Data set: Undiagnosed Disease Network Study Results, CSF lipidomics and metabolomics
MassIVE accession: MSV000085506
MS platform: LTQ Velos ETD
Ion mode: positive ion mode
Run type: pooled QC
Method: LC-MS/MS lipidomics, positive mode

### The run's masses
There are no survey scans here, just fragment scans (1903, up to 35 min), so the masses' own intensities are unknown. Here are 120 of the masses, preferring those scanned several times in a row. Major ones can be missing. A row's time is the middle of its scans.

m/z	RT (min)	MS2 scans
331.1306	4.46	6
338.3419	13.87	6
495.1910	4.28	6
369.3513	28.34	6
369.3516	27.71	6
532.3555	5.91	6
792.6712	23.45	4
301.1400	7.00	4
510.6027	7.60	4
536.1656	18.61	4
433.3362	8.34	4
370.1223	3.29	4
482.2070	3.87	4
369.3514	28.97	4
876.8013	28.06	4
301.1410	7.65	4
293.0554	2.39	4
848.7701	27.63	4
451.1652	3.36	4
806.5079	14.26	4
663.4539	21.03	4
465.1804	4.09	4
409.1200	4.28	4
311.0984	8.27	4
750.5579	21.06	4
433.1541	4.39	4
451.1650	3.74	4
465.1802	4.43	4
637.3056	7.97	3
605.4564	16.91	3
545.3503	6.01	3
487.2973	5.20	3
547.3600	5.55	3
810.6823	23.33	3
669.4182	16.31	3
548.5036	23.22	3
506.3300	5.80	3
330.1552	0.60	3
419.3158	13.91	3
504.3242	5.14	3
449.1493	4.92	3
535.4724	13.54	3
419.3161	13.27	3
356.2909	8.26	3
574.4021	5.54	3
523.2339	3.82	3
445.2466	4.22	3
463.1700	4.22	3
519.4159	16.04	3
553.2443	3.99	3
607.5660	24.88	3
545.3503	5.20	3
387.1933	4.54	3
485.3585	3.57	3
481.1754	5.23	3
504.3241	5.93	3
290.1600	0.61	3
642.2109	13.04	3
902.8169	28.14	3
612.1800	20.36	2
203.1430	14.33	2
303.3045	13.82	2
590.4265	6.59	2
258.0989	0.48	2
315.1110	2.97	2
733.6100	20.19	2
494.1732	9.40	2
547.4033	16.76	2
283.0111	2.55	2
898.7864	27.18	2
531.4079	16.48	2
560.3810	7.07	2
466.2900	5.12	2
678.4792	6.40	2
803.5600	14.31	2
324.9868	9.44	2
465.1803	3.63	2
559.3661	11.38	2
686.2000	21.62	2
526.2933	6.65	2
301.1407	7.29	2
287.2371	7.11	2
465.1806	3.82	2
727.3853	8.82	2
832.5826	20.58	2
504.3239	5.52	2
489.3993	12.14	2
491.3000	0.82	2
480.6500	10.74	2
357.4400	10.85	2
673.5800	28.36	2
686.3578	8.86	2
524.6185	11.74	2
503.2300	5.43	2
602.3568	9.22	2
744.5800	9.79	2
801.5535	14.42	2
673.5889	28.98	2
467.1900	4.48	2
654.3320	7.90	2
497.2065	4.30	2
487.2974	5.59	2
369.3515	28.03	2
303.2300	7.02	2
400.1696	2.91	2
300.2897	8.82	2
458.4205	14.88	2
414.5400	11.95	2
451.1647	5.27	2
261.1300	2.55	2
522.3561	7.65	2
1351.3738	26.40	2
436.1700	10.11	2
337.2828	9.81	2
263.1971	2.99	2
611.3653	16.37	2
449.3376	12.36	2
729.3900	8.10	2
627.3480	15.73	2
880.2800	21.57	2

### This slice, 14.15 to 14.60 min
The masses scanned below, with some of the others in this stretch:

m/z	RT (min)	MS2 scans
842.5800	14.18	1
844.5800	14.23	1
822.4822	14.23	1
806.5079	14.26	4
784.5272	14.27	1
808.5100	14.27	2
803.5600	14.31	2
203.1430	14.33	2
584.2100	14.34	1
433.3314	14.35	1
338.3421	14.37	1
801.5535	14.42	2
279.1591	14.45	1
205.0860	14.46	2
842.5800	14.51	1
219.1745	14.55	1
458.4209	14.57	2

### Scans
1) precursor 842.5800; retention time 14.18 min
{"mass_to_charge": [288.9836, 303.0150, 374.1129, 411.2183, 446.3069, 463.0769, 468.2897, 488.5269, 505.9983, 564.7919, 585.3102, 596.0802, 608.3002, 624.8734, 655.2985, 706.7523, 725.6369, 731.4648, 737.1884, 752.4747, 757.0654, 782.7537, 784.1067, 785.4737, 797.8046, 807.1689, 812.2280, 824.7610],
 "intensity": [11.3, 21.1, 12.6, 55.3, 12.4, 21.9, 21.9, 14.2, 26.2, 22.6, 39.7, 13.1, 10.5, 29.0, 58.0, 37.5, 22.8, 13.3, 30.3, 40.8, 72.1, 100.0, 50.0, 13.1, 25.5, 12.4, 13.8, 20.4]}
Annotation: Best ion formula, uncertain: C50H76N5O6+. This ion alone may not settle the call. Some main peaks are unassigned, so the spectrum may be mixed.

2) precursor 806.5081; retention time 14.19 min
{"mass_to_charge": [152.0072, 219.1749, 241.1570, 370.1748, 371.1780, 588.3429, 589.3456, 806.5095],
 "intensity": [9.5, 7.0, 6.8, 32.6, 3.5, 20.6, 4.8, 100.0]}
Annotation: Tentatively CC(C)Cc1cc(Cn2c(=O)n(Cc3cc(CC(C)C)c(O)c(C(C)(C)C)c3)c(=O)n(Cc3cc(CC(C)C)c(O)c(C(C)(C)C)c3)c2=O)cc(C(C)(C)C)c1O or a related isomer (C48H69N3O6, [M+Na]+).

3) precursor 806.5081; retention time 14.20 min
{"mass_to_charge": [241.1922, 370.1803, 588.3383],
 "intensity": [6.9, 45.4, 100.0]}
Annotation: Best ion formula, uncertain: C48H69N3NaO6+. A better scan would help confirm this.

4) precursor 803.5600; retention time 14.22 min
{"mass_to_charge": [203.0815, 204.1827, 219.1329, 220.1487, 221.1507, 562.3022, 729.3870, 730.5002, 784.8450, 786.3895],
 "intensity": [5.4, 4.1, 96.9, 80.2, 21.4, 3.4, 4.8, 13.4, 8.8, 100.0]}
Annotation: Best ion formula, uncertain: C48H73N4O6+. What was isolated is the M+2 isotope of that ion.

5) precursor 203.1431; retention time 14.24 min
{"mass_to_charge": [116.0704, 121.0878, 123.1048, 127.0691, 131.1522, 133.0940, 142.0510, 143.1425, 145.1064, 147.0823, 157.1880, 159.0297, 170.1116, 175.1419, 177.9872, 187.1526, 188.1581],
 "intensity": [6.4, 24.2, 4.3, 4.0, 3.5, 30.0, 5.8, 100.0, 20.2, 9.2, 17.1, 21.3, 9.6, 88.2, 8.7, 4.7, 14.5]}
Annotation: Best ion formula, uncertain: C14H19O+. A better scan would help confirm this.

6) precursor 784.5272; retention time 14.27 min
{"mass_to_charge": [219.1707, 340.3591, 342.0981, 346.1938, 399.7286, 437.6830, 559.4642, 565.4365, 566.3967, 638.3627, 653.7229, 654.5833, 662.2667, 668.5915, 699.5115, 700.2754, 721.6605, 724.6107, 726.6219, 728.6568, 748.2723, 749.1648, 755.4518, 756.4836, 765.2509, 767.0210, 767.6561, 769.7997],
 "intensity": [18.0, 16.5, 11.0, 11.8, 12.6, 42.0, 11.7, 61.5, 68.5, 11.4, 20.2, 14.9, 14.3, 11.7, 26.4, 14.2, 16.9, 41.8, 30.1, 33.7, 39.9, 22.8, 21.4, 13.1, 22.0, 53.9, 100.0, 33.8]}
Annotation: Comes out with scan 2, and the two masses fit one molecule, C48H69N3O6, as [M+Na]+ there and [M+H]+ here. The ion is then C48H70N3O6+.

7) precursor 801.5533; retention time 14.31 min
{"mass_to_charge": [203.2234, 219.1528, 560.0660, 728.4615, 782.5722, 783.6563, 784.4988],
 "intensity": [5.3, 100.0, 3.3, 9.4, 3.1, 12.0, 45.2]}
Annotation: Best ion formula, uncertain: C48H73N4O6+. A better scan would help confirm this. Some main peaks are unassigned, so the spectrum may be mixed.

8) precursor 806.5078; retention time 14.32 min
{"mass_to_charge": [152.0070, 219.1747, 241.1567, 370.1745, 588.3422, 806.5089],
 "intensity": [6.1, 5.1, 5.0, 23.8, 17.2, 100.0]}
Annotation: Tentatively CC(C)Cc1cc(Cn2c(=O)n(Cc3cc(CC(C)C)c(O)c(C(C)(C)C)c3)c(=O)n(Cc3cc(CC(C)C)c(O)c(C(C)(C)C)c3)c2=O)cc(C(C)(C)C)c1O or a related isomer (C48H69N3O6, [M+Na]+).

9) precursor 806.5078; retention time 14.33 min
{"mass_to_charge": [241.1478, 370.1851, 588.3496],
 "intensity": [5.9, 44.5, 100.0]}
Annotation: Best ion formula, uncertain: C48H69N3NaO6+. A better scan would help confirm this.

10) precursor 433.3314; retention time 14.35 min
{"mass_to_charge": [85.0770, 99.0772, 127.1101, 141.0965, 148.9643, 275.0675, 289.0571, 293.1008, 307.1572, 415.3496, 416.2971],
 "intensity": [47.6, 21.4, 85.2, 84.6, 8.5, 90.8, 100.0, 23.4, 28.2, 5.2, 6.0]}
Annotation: Best ion formula, uncertain: C27H45O4+. A better scan would help confirm this. Some main peaks are unassigned, so the spectrum may be mixed.

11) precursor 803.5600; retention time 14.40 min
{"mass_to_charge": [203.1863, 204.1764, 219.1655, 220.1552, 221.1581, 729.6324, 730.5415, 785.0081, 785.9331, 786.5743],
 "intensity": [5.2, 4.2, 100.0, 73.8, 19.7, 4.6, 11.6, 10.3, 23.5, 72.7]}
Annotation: Best ion formula, uncertain: C48H73N4O6+. What was isolated is the M+2 isotope of that ion.

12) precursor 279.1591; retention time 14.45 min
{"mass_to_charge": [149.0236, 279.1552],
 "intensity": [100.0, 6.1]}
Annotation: Tentatively Dibutyl phthalate, CCCCOC(=O)c1ccccc1C(=O)OCCCC or a related isomer (C16H22O4, [M+H]+).

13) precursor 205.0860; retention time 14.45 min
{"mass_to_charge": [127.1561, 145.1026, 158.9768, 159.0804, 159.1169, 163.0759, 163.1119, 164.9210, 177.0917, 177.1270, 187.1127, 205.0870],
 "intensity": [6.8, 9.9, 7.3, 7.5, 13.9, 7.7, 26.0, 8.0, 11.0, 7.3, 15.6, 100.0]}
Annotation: Neutral losses: CO to 177.0917, C2H2O to 163.0759, CH2O2 to 159.0804. Best ion formula, uncertain: C12H13O3+. A better scan would help confirm this.

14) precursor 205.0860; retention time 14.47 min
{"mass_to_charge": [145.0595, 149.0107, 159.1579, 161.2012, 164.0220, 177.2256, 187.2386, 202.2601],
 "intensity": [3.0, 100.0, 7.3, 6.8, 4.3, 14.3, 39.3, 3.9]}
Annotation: Best ion formula, uncertain: C12H13O3+. A better scan would help confirm this. Some main peaks are unassigned, so the spectrum may be mixed.

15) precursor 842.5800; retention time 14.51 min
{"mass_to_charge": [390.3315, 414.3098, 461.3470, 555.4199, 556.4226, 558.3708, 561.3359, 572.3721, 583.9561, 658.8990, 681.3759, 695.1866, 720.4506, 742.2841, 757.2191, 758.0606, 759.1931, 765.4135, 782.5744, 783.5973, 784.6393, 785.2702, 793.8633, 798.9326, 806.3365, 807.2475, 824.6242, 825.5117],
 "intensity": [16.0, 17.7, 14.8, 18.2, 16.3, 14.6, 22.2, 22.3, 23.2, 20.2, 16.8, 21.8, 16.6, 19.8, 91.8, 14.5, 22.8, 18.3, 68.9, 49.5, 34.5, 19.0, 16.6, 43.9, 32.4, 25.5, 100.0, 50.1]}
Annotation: Best ion formula, uncertain: C50H76N5O6+. This ion alone may not settle the call. Some main peaks are unassigned, so the spectrum may be mixed.

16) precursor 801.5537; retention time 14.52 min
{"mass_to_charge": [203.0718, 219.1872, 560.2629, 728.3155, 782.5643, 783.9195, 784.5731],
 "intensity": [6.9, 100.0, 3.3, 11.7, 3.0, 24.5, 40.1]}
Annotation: Best ion formula, uncertain: C48H73N4O6+. A better scan would help confirm this.

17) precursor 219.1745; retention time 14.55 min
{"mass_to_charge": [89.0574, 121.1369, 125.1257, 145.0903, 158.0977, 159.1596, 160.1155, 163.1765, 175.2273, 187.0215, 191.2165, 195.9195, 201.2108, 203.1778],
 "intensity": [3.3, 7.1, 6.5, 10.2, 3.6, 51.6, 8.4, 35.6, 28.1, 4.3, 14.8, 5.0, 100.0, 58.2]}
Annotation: Best ion formula, uncertain: C15H23O+. A better scan would help confirm this.

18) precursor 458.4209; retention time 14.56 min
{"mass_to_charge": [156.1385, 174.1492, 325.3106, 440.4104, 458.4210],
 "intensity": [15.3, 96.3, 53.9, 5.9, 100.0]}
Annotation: C27H56NO4+; most likely C27H55NO4 as [M+H]+. No structure assigned. Class: Fatty Acyls.
Possible structures for C27H55NO4 [M+H]+ (probability): CCCCCCCCCCCCCCCCCC(=O)OC(C)CN(CC(C)O)CC(C)O (in silico) (0.10) | something else (0.90)

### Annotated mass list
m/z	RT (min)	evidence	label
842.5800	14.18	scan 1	tentatively C50H76N5O6+ (the spectrum may be mixed)
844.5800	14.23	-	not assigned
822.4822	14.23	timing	probably [M+K]+ of the molecule that gives 806.5079 (C48H69N3O6), usually a lab contaminant
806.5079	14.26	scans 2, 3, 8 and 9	tentatively CC(C)Cc1cc(Cn2c(=O)n(Cc3cc(CC(C)C)c(O)c(C(C)(C)C)c3)c(=O)n(Cc3cc(CC(C)C)c(O)c(C(C)(C)C)c3)c2=O)cc(C(C)(C)C)c1O or an isomer, C48H69N3O6 [M+Na]+, usually a lab contaminant
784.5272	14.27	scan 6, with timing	probably [M+H]+ of the molecule that gives 806.5079 (C48H69N3O6), usually a lab contaminant
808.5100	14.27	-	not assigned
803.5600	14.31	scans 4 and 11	perhaps an isotope peak of C48H73N4O6+
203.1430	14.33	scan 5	tentatively C14H19O+
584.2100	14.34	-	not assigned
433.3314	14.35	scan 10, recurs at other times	tentatively C27H45O4+ (the spectrum may be mixed) (perhaps background, or a peak's tail)
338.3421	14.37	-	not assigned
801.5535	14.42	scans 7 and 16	tentatively C48H73N4O6+ (the spectrum may be mixed)
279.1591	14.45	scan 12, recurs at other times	tentatively Dibutyl phthalate or an isomer, C16H22O4 [M+H]+, usually a lab contaminant (perhaps background, or a peak's tail)
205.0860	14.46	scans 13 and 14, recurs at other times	tentatively C12H13O3+ (perhaps background, or a peak's tail)
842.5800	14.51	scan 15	tentatively C50H76N5O6+ (the spectrum may be mixed)
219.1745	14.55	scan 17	tentatively C15H23O+
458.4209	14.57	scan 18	probably C27H55NO4 [M+H]+

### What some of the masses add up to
- At 14.26 min, 3 masses probably come from one molecule, tentatively CC(C)Cc1cc(Cn2c(=O)n(Cc3cc(CC(C)C)c(O)c(C(C)(C)C)c3)c(=O)n(Cc3cc(CC(C)C)c(O)c(C(C)(C)C)c3)c2=O)cc(C(C)(C)C)c1O or an isomer (C48H69N3O6), usually a lab contaminant: 806.5079 [M+Na]+, 784.5272 [M+H]+ and 822.4822 [M+K]+.